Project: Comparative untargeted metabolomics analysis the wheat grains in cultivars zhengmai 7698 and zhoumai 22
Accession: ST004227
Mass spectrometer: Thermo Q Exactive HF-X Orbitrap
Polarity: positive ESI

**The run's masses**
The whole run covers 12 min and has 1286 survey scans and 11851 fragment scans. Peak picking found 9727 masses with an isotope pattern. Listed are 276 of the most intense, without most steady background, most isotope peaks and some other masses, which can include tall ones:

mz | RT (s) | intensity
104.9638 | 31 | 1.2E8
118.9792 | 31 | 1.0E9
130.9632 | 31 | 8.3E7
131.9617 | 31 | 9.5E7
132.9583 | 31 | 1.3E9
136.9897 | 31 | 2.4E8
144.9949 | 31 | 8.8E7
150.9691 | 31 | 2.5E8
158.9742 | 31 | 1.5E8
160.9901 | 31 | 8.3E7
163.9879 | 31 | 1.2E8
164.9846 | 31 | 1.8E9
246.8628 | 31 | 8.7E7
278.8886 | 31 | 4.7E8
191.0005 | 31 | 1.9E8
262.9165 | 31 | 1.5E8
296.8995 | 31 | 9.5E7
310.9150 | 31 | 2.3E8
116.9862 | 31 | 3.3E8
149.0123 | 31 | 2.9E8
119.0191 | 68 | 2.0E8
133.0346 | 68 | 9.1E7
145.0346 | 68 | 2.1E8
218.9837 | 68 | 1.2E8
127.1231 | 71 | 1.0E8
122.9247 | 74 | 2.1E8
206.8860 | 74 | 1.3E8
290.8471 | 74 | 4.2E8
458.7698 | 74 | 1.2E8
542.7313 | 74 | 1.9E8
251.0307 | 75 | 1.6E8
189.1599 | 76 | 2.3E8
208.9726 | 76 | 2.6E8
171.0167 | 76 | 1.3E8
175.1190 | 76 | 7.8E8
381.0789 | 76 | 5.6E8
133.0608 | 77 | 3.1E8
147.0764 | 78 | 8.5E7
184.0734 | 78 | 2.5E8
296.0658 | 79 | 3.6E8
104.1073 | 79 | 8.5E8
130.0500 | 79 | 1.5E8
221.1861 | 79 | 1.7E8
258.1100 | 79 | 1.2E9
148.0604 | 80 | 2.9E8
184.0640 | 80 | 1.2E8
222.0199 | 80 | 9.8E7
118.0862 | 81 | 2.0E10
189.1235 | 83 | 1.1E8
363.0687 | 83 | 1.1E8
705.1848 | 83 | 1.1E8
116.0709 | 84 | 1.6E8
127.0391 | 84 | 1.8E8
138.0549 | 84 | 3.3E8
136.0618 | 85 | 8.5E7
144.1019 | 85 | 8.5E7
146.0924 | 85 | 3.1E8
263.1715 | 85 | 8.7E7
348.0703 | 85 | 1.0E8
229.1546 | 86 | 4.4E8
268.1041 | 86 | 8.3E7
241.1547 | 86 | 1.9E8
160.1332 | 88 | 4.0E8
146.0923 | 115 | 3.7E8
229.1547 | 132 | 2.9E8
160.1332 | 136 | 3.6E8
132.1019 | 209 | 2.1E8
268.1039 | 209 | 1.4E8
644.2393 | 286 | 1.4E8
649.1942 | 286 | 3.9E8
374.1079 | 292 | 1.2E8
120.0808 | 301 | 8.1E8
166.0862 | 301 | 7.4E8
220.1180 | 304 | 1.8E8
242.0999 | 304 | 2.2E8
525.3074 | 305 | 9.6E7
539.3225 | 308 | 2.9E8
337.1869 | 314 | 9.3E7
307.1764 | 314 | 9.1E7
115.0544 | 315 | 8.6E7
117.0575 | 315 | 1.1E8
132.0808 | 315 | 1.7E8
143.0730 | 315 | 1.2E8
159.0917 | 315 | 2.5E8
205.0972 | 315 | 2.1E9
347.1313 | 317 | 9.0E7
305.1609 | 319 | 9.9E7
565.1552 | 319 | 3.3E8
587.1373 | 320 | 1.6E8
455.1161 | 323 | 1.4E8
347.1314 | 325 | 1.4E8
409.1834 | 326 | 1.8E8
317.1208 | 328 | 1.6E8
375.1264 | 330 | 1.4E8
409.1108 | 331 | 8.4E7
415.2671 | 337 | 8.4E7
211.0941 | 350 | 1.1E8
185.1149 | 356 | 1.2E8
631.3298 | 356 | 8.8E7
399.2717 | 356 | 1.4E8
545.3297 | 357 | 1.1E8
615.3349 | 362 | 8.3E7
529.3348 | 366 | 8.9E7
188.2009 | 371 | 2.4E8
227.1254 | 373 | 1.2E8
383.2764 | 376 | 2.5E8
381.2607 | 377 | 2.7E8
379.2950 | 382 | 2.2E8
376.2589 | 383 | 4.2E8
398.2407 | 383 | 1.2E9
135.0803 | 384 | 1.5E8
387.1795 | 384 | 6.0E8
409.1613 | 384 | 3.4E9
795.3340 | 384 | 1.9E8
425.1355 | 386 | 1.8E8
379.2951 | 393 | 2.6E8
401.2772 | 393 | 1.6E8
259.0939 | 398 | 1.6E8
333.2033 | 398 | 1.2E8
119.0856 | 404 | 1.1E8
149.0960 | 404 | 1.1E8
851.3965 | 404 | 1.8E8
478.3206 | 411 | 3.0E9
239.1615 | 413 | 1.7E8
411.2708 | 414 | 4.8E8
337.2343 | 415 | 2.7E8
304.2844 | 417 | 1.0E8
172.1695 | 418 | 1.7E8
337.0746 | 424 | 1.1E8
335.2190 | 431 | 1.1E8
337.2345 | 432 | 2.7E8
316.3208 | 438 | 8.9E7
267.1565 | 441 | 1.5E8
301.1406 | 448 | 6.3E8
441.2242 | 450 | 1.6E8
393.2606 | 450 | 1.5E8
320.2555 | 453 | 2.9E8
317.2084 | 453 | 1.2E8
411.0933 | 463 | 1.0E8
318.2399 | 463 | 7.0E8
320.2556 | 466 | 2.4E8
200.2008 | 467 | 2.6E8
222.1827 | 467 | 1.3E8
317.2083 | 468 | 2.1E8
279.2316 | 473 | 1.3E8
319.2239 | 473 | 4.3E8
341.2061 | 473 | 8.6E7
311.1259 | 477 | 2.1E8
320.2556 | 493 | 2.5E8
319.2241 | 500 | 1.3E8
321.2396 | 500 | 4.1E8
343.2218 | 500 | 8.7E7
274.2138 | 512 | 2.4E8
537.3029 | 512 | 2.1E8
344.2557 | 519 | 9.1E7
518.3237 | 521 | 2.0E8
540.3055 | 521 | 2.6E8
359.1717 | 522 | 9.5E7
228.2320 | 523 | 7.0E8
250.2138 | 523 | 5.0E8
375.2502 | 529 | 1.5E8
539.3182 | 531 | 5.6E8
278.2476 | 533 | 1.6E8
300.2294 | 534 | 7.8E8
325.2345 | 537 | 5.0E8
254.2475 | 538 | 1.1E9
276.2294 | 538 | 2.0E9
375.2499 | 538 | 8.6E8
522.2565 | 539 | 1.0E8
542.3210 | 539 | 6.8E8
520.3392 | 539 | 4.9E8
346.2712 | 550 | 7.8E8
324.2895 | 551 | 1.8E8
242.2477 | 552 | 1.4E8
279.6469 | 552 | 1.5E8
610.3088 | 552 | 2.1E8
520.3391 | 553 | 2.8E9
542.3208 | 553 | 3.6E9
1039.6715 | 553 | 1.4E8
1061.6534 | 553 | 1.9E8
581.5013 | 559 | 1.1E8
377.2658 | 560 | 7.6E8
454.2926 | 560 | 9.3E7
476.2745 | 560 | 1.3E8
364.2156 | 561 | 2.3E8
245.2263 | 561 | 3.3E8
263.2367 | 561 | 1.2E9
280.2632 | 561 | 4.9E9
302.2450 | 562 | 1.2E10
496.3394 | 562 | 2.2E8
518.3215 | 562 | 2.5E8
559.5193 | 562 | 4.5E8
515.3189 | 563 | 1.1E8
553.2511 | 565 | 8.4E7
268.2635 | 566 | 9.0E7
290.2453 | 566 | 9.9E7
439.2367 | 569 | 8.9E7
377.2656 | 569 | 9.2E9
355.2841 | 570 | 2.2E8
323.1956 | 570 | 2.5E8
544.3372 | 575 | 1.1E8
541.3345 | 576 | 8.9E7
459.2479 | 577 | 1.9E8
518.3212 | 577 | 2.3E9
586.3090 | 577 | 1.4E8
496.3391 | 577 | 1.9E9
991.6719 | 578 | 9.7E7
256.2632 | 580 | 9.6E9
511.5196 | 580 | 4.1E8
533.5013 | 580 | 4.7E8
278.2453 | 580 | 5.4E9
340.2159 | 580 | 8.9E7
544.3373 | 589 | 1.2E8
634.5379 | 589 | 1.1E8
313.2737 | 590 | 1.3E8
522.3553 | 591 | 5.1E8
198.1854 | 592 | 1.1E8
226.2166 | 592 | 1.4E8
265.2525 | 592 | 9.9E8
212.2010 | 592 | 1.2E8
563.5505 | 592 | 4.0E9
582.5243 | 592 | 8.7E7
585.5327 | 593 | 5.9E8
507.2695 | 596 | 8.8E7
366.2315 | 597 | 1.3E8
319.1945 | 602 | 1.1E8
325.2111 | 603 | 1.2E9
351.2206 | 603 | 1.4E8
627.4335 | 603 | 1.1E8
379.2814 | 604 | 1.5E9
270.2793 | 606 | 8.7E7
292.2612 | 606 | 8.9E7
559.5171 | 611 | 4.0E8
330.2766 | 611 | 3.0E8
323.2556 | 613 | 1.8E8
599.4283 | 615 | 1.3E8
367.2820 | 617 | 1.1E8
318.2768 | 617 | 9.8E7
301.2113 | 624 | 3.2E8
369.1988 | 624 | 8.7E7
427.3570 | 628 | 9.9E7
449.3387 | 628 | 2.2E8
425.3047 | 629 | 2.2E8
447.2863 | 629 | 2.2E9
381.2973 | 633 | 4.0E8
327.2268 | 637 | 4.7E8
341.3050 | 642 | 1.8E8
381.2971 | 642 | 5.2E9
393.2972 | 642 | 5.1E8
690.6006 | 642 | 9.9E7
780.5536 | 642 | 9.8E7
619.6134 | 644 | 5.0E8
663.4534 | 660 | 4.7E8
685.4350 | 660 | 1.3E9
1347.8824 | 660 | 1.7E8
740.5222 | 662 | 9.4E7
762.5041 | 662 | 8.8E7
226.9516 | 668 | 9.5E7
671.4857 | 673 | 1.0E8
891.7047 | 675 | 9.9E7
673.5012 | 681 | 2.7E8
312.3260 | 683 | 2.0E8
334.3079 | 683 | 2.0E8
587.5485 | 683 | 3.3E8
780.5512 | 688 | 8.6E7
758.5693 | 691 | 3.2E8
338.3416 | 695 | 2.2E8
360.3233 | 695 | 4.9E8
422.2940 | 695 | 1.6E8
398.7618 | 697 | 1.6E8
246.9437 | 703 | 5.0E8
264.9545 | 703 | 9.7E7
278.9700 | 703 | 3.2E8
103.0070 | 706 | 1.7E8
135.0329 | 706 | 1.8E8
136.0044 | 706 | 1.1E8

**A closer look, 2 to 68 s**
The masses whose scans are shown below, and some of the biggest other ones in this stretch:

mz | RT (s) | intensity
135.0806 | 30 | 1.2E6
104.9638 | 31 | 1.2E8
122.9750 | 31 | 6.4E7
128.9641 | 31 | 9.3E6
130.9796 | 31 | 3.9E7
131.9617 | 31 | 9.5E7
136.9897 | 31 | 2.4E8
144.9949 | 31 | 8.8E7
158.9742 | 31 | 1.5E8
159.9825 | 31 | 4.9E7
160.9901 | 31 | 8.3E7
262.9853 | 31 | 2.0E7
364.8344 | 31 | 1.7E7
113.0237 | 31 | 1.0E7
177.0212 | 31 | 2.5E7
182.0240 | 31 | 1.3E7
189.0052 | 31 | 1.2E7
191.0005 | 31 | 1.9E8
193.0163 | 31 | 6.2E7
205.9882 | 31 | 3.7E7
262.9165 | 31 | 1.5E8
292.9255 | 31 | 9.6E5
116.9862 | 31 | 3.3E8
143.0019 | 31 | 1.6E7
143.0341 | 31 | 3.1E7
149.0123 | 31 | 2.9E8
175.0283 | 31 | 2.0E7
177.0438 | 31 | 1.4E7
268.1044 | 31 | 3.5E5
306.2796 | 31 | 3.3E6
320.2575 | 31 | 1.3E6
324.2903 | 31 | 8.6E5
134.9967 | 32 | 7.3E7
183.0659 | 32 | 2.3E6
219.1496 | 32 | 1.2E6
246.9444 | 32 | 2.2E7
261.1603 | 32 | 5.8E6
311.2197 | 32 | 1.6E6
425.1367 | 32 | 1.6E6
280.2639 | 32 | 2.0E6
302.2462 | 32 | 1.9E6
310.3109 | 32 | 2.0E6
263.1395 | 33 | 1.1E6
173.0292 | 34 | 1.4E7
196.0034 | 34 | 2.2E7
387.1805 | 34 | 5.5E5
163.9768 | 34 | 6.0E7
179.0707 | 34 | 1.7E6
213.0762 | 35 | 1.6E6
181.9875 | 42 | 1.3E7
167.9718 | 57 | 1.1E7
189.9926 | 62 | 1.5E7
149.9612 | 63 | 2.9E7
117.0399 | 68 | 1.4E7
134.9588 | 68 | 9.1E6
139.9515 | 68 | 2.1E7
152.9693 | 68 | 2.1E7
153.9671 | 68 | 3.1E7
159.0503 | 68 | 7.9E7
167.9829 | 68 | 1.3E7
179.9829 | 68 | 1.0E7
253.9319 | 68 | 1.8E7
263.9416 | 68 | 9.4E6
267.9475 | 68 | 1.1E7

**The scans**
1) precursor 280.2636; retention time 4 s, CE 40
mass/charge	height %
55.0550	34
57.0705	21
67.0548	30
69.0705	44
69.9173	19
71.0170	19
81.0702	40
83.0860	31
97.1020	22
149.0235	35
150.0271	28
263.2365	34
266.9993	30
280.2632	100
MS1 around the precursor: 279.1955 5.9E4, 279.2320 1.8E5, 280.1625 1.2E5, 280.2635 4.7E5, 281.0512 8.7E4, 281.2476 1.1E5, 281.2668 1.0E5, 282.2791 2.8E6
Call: Composition C18H34NO+; not identified further. (p = 0.98).
Fragment ions: m/z 55.0550 C4H7+ | m/z 57.0705 C4H9+ | m/z 67.0548 C5H7+ | m/z 69.0705 C5H9+ | m/z 81.0702 C6H9+ | m/z 83.0860 C6H11+ | m/z 97.1020 C7H13+ | m/z 280.2632 C18H34NO+ (precursor)

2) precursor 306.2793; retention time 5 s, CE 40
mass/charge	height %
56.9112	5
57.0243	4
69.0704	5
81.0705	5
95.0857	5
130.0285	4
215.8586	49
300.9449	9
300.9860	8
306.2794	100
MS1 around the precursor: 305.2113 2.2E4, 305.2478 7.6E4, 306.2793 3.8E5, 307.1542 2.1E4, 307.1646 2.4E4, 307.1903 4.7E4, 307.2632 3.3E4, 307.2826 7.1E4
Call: Best ion formula, uncertain: C20H36NO+.

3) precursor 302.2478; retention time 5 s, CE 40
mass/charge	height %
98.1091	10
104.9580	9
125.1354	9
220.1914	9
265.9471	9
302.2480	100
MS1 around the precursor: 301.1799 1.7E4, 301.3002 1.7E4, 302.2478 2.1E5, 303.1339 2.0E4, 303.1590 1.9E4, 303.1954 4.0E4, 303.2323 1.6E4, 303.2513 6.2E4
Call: Composition C20H32NO+; not identified further.

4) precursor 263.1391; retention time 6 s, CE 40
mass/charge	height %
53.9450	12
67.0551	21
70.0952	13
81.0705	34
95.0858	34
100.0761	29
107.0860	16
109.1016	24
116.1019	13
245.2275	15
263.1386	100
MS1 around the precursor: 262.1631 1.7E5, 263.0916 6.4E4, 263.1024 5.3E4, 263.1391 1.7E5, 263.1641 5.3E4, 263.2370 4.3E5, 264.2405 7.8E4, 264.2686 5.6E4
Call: C14H19N2O3+; most likely C14H18N2O3 as [M+H]+. No structure assigned. This scan alone may not settle the call. (p = 0.72) The spectrum may be mixed.
Fragment ions: m/z 67.0551 C5H7+ | m/z 81.0705 C6H9+ | m/z 95.0858 C7H11+ | m/z 100.0761 C5H10NO+ | m/z 107.0860 C8H11+ | m/z 109.1016 C8H13+ | m/z 263.1386 C14H19N2O3+ (precursor)

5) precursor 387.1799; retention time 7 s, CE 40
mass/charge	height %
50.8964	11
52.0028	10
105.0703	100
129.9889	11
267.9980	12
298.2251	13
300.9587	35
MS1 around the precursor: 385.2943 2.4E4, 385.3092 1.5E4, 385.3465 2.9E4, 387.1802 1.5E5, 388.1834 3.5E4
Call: C22H27O6+; most likely C22H26O6 as [M+H]+. No structure assigned. (p = 0.74).
Fragment ions: m/z 105.0703 C8H9+
Structure candidates for C22H26O6 [M+H]+, most likely first: 46% Cc1ccc(C2OC3COC(c4ccc(C)cc4)OC3C(C(O)CO)O2)cc1 | 54% none of these

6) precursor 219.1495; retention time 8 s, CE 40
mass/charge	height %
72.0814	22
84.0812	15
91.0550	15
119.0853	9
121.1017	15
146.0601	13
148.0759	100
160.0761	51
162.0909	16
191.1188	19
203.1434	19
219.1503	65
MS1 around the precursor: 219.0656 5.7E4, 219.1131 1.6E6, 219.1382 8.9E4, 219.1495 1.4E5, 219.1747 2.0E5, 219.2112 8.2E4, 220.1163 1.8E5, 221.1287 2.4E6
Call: C13H19N2O+; most likely C13H18N2O as [M+H]+. No structure assigned. (p = 0.92).
Fragment ions: m/z 72.0814 C4H10N+ | m/z 84.0812 C5H10N+ | m/z 91.0550 C7H7+ | m/z 119.0853 C9H11+ | m/z 121.1017 C9H13+ (C4H6N2O lost) | m/z 146.0601 C9H8NO+ (C4H11N lost) | m/z 148.0759 C9H10NO+ (C4H9N lost) | m/z 160.0761 C10H10NO+ (C3H9N lost) | m/z 162.0909 C10H12NO+ (C3H7N lost) | m/z 191.1188 C11H15N2O+ (C2H4 lost) | m/z 219.1503 C13H19N2O+ (precursor)
Structure candidates for C13H18N2O [M+H]+, most likely first: 10% CCN1CC2CC(C1)c1cccc(=O)n1C2 | 90% none of these

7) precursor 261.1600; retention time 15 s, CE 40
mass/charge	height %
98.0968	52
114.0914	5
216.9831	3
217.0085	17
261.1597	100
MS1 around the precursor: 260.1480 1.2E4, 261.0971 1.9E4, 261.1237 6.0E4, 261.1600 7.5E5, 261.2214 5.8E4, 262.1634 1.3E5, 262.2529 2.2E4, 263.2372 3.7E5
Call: Best ion formula, uncertain: C15H21N2O2+. (p = 0.80).
Fragment ions: m/z 98.0968 C6H12N+ | m/z 114.0914 C6H12NO+ | m/z 261.1597 C15H21N2O2+ (precursor)

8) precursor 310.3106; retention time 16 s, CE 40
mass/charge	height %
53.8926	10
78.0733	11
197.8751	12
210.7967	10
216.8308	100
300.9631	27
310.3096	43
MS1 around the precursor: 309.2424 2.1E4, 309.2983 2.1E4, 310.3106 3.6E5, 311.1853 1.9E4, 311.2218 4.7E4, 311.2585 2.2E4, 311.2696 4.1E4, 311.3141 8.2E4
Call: Best ion formula, uncertain: C20H40NO+. This scan alone may not settle the call. Some main peaks are unassigned, so the spectrum may be mixed.

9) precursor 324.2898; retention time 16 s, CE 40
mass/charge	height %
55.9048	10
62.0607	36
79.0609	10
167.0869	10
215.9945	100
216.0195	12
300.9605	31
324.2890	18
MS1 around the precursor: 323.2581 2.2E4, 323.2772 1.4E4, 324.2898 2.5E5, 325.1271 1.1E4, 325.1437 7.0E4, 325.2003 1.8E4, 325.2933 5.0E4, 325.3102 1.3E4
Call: Best ion formula, uncertain: C20H38NO2+. Some main peaks are unassigned, so the spectrum may be mixed.

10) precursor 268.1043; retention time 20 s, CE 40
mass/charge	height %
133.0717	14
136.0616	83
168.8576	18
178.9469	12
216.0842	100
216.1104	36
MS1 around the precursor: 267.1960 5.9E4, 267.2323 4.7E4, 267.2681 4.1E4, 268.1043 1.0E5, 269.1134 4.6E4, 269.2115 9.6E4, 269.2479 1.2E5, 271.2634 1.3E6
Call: Best ion formula, uncertain: C10H14N5O4+. This scan alone may not settle the call.

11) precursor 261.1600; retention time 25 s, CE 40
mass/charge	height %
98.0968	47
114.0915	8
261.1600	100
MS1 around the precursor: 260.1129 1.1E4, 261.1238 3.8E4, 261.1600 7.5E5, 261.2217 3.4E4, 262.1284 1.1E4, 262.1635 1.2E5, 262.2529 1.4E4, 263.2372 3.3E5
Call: C15H21N2O2+; most likely C15H20N2O2 as [M+H]+. No structure assigned. (p = 0.89).
Fragment ions: m/z 98.0968 C6H12N+ | m/z 114.0915 C6H12NO+ | m/z 261.1600 C15H21N2O2+ (precursor)
Structure candidates for C15H20N2O2 [M+H]+, most likely first: 10% Baptifoline, O=c1cccc2n1CC1CC2CN2CCC(O)CC12 | 6% O=c1cccc2n1CC1CC2CN2CCCCC12O | 84% none of these

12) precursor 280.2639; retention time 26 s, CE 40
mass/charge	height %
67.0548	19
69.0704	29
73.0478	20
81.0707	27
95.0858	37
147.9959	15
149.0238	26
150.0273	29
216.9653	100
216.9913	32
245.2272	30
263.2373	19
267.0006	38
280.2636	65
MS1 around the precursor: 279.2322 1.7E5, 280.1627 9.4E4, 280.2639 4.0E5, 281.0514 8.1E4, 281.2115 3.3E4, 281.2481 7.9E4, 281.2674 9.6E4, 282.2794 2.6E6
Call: Best ion formula, uncertain: C18H34NO+. Some main peaks are unassigned, so the spectrum may be mixed.

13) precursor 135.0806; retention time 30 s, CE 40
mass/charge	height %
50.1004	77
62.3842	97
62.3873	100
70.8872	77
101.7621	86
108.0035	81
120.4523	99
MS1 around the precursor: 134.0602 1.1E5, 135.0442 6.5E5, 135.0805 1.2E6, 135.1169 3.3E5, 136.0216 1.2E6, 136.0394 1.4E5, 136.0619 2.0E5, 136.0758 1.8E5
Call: Composition C9H11O+; not identified further. This scan alone may not settle the call. Some main peaks are unassigned, so the spectrum may be mixed.

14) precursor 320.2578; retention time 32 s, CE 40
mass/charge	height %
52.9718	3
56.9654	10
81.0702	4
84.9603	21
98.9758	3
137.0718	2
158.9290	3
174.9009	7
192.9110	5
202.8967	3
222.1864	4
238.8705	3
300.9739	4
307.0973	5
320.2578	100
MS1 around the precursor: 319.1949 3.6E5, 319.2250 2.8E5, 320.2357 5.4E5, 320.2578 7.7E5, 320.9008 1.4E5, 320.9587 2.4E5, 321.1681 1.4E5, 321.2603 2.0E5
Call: Low-mass fragments fit 81.0702 C6H9+. The spectrum may be mixed.

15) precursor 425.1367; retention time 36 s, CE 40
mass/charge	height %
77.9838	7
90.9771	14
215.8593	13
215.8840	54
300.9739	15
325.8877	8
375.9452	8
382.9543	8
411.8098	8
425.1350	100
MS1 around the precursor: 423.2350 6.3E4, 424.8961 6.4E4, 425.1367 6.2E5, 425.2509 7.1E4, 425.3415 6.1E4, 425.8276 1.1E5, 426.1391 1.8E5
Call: This mass peaks at the same time as that of scan 5, and together they fit one molecule, C22H26O6, as [M+H]+ there and [M+K]+ here. The ion is then C22H26KO6+.

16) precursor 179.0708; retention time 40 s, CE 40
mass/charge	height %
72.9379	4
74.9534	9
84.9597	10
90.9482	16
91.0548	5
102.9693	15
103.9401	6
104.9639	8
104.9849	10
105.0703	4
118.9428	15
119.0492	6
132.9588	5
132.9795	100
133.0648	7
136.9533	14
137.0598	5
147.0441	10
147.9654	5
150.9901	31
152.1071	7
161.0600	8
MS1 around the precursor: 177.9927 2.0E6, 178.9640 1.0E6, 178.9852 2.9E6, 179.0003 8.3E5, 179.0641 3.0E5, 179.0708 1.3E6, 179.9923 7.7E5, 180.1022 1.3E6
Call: Best ion formula, uncertain: C10H11O3+. This ion alone may not settle the call. Some main peaks are unassigned, so the spectrum may be mixed. The spectrum may be mixed.

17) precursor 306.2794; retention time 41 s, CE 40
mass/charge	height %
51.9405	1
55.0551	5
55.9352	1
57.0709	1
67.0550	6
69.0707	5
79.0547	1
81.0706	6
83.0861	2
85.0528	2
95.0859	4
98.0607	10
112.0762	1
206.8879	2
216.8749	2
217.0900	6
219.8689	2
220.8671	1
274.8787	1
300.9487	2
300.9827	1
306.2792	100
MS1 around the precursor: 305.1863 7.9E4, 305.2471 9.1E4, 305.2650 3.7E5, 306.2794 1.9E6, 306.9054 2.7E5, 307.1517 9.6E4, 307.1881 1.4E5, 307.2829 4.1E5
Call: Composition C20H36NO+; not identified further. (p = 0.99).
Fragment ions: m/z 55.0551 C4H7+ | m/z 57.0709 C4H9+ | m/z 67.0550 C5H7+ | m/z 69.0707 C5H9+ | m/z 79.0547 C6H7+ | m/z 81.0706 C6H9+ | m/z 83.0861 C6H11+ | m/z 95.0859 C7H11+ | m/z 98.0607 C5H8NO+ | m/z 112.0762 C6H10NO+ | m/z 306.2792 C20H36NO+ (precursor)

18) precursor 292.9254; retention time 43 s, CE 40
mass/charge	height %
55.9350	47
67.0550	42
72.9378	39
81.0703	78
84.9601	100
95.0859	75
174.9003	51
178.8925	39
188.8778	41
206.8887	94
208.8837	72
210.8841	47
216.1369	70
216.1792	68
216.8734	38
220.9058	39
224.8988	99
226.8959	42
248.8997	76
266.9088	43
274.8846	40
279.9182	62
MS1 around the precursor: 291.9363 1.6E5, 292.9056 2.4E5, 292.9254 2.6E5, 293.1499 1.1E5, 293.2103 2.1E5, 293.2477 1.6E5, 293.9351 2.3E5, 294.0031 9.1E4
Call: Likely inorganic or metal-containing ion. (p = 0.65) The spectrum may be mixed.

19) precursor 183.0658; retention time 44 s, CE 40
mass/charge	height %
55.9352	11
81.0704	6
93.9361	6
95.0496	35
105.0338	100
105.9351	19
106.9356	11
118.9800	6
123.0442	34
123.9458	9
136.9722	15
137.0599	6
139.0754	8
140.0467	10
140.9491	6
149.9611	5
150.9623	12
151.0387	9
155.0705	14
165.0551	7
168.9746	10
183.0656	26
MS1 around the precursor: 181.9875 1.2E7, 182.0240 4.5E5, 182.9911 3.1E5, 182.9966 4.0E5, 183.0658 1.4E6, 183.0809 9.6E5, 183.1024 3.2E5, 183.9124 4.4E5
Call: Composition C9H11O4+; not identified further. (p = 0.92).
Fragment ions: m/z 81.0704 C6H9+ | m/z 95.0496 C6H7O+ (C3H4O3 lost) | m/z 105.0338 C7H5O+ (C2H6O3 lost) | m/z 123.0442 C7H7O2+ (C2H4O2 lost) | m/z 137.0599 C8H9O2+ (CH2O2 lost) | m/z 139.0754 C8H11O2+ (CO2 lost) | m/z 151.0387 C8H7O3+ (CH4O lost) | m/z 155.0705 C8H11O3+ (CO lost) | m/z 165.0551 C9H9O3+ (H2O lost) | m/z 183.0656 C9H11O4+ (precursor)

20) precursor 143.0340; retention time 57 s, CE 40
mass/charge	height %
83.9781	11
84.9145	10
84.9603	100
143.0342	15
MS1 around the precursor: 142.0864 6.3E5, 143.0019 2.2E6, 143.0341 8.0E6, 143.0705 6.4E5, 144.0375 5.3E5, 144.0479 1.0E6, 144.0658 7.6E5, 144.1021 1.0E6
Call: Best ion formula, uncertain: C6H7O4+. Some main peaks are unassigned, so the spectrum may be mixed.

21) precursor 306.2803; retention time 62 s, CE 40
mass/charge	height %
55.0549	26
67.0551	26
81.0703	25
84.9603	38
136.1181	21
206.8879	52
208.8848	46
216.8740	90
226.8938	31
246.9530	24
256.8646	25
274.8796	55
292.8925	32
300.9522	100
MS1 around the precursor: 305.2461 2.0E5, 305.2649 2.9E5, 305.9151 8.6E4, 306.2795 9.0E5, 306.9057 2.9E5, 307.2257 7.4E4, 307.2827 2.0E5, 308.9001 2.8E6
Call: Best ion formula, uncertain: C20H36NO+. This ion alone may not settle the call. Some main peaks are unassigned, so the spectrum may be mixed.

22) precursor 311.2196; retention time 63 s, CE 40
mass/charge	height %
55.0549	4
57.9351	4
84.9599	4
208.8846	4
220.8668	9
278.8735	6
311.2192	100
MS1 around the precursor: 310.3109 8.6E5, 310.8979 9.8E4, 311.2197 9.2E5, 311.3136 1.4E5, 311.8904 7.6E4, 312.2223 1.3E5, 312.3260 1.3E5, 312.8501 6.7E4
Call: Composition C16H32NaO4+; not identified further. This ion alone may not settle the call.

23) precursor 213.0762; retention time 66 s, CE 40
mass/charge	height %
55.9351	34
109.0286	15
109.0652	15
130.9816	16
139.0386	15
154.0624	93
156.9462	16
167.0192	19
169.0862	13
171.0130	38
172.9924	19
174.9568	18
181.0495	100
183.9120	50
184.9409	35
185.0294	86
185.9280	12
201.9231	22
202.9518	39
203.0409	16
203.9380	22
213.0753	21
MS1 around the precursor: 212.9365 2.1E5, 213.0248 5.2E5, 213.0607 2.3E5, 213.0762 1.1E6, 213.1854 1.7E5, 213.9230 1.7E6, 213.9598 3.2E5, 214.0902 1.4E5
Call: C10H13O5+; most likely C10H12O5 as [M+H]+. No structure assigned. Some main peaks are unassigned, so the spectrum may be mixed. The spectrum may be mixed.

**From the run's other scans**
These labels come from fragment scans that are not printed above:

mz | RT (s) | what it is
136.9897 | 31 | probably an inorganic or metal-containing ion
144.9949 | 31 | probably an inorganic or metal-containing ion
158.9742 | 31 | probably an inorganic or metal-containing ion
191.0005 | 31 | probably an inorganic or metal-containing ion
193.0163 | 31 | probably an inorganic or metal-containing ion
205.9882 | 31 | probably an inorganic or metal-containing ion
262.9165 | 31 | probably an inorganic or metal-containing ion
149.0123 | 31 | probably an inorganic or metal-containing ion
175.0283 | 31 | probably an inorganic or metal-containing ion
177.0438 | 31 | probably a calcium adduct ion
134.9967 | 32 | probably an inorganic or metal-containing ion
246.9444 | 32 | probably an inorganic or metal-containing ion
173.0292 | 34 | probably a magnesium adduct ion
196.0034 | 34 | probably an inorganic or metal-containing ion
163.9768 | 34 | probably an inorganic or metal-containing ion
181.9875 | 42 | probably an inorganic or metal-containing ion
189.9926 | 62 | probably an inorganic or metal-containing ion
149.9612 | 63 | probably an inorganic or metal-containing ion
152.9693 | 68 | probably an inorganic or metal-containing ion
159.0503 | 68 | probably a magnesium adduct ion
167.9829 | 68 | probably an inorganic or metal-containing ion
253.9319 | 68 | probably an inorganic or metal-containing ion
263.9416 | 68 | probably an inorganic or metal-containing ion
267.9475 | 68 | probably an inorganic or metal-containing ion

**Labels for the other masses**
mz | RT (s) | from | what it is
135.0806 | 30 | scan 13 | probably C9H11O+ (the spectrum may be mixed)
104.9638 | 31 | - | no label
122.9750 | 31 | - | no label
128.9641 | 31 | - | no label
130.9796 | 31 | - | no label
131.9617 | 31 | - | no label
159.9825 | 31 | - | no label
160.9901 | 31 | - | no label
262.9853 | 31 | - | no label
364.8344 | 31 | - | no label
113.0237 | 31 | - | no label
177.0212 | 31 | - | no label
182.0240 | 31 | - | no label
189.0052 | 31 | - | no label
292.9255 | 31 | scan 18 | probably an inorganic or metal-containing ion
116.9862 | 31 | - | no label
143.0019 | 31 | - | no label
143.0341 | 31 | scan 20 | tentatively C6H7O4+ (the spectrum may be mixed)
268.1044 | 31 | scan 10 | tentatively C10H14N5O4+
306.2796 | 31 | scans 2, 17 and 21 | tentatively C20H36NO+
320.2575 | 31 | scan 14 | no label
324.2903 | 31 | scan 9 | tentatively C20H38NO2+ (the spectrum may be mixed)
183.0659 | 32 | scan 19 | C9H11O4+
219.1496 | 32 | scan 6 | probably C13H18N2O [M+H]+
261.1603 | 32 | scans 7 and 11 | probably C15H20N2O2 [M+H]+
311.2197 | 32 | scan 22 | probably C16H32NaO4+
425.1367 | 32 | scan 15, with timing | probably [M+K]+ of the molecule that gives 387.1805 (C22H26O6)
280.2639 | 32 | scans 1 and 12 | C18H34NO+
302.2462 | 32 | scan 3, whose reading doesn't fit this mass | no label
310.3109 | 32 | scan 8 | tentatively C20H40NO+ (the spectrum may be mixed)
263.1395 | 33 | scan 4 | probably C14H18N2O3 [M+H]+ (the spectrum may be mixed)
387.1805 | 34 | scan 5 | probably C22H26O6 [M+H]+
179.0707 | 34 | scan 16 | tentatively C10H11O3+ (the spectrum may be mixed)
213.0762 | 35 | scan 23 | probably C10H12O5 [M+H]+ (the spectrum may be mixed)
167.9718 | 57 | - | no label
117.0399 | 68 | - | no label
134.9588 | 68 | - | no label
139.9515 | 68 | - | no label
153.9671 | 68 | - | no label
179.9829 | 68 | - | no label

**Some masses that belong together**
- At 34 s, 2 masses probably come from one molecule, C22H26O6: 387.1805 [M+H]+ and 425.1367 [M+K]+.